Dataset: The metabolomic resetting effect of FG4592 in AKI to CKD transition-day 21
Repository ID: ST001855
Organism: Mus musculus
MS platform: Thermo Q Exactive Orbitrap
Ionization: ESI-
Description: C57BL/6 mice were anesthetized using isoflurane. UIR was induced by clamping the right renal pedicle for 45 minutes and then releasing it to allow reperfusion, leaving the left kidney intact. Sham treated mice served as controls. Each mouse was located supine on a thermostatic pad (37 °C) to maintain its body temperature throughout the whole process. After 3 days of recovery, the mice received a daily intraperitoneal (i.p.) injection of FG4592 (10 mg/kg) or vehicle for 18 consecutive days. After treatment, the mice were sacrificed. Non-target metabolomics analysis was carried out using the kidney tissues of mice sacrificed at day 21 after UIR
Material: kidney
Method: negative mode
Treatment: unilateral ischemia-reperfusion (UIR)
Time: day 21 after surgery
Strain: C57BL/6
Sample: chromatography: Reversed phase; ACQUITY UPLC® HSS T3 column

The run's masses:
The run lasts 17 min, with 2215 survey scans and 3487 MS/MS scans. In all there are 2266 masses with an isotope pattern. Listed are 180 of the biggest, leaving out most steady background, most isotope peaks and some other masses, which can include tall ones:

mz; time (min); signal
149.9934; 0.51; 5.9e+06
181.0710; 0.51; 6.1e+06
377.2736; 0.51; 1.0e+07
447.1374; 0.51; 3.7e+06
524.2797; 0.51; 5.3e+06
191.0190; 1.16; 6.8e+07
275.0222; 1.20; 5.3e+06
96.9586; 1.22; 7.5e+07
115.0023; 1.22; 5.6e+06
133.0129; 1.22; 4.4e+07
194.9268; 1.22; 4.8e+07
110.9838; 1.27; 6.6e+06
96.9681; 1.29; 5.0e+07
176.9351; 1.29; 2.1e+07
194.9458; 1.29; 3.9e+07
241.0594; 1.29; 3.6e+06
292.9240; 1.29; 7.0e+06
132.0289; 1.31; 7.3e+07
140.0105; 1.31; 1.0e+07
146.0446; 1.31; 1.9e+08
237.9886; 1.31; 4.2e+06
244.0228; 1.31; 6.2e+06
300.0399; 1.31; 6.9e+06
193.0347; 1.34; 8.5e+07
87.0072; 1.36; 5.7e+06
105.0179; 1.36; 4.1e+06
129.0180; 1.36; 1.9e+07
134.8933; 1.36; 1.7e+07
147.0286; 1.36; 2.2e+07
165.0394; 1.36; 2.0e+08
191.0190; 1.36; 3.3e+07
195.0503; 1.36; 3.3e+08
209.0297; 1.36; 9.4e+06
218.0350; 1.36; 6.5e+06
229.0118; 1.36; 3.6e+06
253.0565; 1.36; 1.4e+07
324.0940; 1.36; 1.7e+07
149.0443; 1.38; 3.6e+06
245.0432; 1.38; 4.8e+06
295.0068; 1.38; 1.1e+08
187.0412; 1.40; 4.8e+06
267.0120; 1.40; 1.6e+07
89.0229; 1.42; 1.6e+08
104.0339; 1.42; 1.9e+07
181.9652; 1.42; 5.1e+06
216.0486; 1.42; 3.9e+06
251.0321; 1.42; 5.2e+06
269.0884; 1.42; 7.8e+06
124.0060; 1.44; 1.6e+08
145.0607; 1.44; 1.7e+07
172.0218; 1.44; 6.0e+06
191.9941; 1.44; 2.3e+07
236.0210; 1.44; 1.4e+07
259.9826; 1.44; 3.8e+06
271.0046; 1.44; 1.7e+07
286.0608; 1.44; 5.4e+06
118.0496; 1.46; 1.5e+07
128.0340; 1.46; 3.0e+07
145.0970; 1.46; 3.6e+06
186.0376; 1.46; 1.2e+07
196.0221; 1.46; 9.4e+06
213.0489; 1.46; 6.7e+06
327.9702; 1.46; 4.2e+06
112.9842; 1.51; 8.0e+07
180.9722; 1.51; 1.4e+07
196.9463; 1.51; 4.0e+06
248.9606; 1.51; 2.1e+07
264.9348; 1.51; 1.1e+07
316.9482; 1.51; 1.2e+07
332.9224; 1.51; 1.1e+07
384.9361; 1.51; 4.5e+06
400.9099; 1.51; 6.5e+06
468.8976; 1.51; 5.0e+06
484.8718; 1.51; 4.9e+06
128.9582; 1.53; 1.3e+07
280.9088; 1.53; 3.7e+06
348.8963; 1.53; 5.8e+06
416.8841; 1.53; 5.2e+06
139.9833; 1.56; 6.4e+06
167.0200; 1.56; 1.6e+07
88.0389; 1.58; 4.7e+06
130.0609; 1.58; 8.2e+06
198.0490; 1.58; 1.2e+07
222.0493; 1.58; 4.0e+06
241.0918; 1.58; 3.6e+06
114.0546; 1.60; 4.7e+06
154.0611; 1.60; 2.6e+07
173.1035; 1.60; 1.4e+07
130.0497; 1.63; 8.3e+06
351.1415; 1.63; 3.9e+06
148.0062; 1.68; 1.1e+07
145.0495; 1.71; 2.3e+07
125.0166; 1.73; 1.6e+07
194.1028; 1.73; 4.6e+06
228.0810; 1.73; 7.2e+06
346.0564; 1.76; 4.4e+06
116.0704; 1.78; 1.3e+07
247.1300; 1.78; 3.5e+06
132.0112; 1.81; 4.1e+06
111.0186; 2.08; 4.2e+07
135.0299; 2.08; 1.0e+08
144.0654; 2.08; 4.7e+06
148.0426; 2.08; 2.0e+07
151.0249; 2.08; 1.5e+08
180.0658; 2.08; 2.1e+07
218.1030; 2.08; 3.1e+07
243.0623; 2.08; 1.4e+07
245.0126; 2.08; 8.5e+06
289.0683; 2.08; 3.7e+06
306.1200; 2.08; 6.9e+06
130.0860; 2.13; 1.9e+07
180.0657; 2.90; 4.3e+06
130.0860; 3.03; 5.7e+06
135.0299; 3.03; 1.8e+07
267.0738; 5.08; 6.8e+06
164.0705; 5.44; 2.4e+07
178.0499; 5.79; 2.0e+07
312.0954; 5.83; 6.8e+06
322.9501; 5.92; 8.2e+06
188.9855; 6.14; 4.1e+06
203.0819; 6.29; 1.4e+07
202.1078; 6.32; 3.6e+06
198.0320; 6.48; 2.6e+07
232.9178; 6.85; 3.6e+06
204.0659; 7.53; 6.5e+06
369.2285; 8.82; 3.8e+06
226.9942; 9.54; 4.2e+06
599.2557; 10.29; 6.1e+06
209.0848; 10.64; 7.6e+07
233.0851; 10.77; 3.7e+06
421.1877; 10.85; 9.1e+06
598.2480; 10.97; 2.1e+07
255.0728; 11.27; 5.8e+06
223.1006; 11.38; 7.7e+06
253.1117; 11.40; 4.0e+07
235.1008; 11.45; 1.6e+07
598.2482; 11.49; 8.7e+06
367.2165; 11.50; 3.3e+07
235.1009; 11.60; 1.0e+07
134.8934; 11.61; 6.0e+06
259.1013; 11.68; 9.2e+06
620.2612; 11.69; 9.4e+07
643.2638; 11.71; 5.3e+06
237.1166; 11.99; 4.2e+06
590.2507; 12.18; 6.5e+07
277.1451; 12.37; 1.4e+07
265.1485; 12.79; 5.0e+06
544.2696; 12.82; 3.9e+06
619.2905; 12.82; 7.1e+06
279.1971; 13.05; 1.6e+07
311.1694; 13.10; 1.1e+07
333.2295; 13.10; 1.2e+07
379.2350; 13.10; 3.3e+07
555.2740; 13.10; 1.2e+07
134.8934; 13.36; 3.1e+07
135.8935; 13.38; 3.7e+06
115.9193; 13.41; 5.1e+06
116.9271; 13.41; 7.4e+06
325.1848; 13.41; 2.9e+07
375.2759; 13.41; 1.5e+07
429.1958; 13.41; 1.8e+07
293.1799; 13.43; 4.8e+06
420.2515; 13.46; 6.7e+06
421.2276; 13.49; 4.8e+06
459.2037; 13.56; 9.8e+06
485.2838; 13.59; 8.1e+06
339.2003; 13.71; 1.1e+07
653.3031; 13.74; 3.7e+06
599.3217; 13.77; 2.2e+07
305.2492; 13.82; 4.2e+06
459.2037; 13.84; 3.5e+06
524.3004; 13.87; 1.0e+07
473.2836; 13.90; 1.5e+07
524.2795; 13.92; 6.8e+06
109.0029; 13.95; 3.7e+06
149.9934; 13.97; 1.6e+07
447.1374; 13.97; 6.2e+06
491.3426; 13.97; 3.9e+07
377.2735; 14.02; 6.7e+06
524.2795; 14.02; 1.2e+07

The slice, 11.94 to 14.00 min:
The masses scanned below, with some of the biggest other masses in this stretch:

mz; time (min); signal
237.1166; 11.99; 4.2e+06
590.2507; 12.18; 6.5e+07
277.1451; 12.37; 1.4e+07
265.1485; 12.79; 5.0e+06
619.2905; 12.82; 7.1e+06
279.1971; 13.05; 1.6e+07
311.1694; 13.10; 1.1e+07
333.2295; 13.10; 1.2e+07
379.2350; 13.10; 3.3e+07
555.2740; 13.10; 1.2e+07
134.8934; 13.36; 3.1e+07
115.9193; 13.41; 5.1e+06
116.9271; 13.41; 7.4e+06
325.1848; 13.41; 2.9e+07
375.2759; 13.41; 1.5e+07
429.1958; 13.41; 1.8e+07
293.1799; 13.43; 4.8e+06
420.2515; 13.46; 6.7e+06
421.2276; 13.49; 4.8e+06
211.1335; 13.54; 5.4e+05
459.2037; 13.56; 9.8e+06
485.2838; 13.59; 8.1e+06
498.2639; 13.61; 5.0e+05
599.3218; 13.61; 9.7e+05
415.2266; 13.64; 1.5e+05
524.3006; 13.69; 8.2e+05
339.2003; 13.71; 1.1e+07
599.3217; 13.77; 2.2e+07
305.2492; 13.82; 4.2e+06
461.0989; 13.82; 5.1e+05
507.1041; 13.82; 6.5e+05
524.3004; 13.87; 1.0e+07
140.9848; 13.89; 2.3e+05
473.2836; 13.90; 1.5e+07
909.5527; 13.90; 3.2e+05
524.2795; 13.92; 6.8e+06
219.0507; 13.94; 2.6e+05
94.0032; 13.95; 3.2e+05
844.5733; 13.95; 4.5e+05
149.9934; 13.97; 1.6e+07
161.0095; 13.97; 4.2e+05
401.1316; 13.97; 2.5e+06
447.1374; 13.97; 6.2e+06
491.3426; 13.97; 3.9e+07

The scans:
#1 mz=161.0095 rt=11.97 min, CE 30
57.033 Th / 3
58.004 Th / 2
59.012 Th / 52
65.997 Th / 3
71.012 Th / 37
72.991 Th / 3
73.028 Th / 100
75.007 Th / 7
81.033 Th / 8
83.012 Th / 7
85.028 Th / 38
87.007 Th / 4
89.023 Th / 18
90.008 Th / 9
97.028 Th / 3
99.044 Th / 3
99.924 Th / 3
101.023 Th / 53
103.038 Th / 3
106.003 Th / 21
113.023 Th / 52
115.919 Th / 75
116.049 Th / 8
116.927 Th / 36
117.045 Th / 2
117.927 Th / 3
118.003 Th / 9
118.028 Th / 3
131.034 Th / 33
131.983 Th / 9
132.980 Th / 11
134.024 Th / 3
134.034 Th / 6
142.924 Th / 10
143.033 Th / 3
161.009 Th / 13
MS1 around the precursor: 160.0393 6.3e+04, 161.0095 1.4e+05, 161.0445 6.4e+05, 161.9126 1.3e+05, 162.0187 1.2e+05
Low-mass fragments fit 89.023 C3H5O3-, 73.028 C3H5O2-, 71.012 C3H3O2-, 59.012 C2H3O2-. Often a marker: 89.023 (lactate); isomers are possible. The spectrum may be mixed.

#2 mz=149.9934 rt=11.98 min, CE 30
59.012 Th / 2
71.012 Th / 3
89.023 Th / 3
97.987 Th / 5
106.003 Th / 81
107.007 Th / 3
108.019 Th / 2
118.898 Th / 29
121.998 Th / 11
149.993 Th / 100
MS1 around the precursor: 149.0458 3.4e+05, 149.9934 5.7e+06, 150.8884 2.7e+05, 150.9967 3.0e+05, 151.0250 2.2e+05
Ion C5N3O3-, likely [M-H]- of C5HN3O3; structure open.
Candidates for C5HN3O3 [M-H]-, with the chance of each:
  [1,3]oxazolo[5,4-d]pyrimidine-2,5-dione, O=C1N=CC2=NC(=O)OC2=N1 0.06
  [1,2]oxazolo[3,4-d]pyridazine-3,7-dione, O=C1N=NC=C2C(=O)ON=C12 0.05
  other 0.89
Annotated peaks:
  106.003 = C4N3O-
  121.998 = C4N3O2-
  149.993 = C5N3O3- (precursor)

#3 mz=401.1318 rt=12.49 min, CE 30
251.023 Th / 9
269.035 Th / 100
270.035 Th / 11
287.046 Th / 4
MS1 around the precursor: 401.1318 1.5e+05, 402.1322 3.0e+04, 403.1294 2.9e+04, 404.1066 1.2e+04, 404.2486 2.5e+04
Formula candidates: C15H21N4O9- 0.11.

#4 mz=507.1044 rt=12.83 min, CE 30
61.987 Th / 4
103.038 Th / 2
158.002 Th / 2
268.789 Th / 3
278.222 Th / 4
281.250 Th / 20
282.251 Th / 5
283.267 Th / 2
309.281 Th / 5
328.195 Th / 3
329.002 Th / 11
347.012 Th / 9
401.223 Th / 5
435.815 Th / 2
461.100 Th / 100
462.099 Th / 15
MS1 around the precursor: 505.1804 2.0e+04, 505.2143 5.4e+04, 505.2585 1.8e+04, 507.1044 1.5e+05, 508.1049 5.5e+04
Neutral losses: CH2O2 to 461.100. Formula candidates: C25H19N2O10- 0.22; C22H23N2O10S- 0.22.

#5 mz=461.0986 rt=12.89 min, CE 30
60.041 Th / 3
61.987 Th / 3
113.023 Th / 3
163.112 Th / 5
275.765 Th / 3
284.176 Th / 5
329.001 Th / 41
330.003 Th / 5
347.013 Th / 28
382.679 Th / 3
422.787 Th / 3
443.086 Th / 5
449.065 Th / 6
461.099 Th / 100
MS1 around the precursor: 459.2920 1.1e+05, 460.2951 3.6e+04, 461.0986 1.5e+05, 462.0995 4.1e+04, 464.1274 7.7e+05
Neutral losses: H2O to 443.086. Formula candidates: C24H17N2O8- 0.25.

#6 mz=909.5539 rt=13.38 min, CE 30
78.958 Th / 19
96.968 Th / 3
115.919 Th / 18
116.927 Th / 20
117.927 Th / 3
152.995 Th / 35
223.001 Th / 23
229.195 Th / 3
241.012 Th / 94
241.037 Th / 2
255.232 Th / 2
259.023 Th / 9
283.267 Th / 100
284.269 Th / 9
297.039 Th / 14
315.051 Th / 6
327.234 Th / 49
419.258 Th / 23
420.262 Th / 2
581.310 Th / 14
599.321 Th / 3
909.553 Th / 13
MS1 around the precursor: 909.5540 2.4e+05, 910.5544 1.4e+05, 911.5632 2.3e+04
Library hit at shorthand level: PI 40:6 | C49H83O13P | [M-H]-. Compound class: phosphatidylinositol.
Annotated peaks:
  78.958 = O3P-
  152.995 = C3H6O5P-
  229.195 = C17H25-
  259.023 = C13H7O6-
  297.039 = C16H9O6-

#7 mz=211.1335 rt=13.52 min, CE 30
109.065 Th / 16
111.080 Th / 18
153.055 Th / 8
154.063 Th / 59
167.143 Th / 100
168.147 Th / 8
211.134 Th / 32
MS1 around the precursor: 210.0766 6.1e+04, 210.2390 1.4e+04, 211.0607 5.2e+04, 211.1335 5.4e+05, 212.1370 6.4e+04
The ion is C12H19O3-.
Annotated peaks:
  109.065 = C7H9O-
  111.080 = C7H11O-
  153.055 = C8H9O3-
  167.143 = C11H19O-
  211.134 = C12H19O3- (precursor)

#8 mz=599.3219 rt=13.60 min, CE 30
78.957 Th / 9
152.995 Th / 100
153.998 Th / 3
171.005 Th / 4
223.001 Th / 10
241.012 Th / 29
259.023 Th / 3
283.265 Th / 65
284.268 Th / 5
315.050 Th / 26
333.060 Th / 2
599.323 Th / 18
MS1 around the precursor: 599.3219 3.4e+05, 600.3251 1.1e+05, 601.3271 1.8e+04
LPI 18:0, C27H53O12P, [M-H]- (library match). Belongs to lysophosphatidylinositol.
Annotated peaks:
  78.957 = O3P-
  152.995 = C3H6O5P-
  259.023 = C13H7O6-

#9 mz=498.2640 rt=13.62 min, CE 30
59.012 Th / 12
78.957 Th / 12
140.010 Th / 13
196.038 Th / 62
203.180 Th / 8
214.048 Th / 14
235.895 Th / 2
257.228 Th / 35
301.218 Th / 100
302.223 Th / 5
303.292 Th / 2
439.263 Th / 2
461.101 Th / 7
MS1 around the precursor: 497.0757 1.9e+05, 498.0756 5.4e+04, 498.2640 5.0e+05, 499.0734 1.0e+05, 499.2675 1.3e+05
The ion is C25H41NO7P-. Class: Glycerophospholipids.
Annotated peaks:
  59.012 = C2H3O2-
  78.957 = O3P-
  140.010 = C2H7NO4P-
  203.180 = C15H23-
  257.228 = C19H29-
  301.218 = C20H29O2-

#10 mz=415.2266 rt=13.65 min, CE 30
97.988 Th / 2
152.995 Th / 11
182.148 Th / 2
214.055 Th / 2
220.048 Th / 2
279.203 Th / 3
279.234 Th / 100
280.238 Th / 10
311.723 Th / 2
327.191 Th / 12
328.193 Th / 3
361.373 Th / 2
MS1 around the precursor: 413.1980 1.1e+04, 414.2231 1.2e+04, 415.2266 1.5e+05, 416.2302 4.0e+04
Ion formula probably C19H34F3O6-. This ion alone may not settle the call.
Annotated peaks:
  279.234 = C15H32FO3-

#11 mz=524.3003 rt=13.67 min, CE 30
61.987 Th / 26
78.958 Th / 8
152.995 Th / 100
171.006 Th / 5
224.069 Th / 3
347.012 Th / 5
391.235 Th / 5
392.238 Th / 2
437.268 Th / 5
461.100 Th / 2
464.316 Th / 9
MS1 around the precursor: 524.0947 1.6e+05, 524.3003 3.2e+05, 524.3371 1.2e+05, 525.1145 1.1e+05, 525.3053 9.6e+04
The ion is C24H47NO9P-. Class: Glycerophospholipids.
Annotated peaks:
  78.958 = O3P-
  152.995 = C3H6O5P-
  391.235 = C23H36O3P-

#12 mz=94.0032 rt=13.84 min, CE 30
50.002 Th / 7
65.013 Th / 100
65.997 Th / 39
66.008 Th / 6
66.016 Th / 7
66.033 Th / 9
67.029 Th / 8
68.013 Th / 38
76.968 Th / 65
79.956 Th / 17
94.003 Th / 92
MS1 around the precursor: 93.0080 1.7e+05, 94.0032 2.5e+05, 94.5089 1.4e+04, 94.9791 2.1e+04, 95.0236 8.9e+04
No confident match or formula.

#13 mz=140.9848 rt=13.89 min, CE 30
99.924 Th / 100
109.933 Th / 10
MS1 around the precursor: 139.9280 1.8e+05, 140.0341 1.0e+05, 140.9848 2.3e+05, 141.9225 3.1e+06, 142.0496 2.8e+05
Likely inorganic or metal-containing ion.

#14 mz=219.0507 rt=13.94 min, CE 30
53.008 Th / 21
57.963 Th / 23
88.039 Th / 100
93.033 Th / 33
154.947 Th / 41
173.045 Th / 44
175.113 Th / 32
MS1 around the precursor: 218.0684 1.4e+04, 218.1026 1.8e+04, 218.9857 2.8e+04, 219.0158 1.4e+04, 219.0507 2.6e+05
Ion formula probably C8H11O7-.

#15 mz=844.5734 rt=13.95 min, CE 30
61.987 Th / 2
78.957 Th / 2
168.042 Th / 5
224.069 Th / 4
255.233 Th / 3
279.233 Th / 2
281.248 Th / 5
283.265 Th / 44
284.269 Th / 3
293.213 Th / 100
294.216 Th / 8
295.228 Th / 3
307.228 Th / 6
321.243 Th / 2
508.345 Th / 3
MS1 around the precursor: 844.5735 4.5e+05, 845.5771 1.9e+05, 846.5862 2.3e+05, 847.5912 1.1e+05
Ion C45H83NO11P-, likely [M+HCOO]- of C44H82NO9P; structure open.
Annotated peaks:
  281.248 = C18H33O2-

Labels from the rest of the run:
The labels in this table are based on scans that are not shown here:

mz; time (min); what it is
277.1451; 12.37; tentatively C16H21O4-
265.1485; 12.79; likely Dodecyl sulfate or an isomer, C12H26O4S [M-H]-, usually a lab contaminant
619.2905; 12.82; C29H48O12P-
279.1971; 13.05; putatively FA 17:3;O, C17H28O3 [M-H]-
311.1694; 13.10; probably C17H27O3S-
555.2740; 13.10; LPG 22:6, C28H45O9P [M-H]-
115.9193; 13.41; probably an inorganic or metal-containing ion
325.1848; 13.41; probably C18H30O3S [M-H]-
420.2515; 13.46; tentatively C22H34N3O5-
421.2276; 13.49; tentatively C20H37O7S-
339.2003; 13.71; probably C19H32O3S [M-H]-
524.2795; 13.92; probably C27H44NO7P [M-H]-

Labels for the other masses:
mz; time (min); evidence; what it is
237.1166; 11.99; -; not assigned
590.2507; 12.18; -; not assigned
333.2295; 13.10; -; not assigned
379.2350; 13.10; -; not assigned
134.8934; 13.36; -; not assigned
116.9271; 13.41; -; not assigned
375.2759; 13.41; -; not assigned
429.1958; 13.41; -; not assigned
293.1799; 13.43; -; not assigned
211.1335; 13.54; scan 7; C12H19O3-
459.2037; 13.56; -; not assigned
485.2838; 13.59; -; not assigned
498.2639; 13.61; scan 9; C25H41NO7P-
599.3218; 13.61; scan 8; putatively LPI 18:0, C27H53O12P [M-H]-
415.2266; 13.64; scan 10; tentatively C19H34F3O6-
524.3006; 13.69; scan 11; C24H47NO9P-
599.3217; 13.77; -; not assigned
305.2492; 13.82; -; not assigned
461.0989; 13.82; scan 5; not assigned
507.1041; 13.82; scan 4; not assigned
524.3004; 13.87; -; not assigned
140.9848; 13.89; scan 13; probably an inorganic or metal-containing ion
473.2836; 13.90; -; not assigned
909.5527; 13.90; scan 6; putatively PI 40:6, C49H83O13P [M-H]-
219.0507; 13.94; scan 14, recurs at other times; tentatively C8H11O7- (perhaps background, or a peak's tail)
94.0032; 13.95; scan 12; not assigned
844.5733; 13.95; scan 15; probably C44H82NO9P [M+HCOO]-
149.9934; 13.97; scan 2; probably C5HN3O3 [M-H]-
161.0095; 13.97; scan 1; not assigned
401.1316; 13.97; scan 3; not assigned
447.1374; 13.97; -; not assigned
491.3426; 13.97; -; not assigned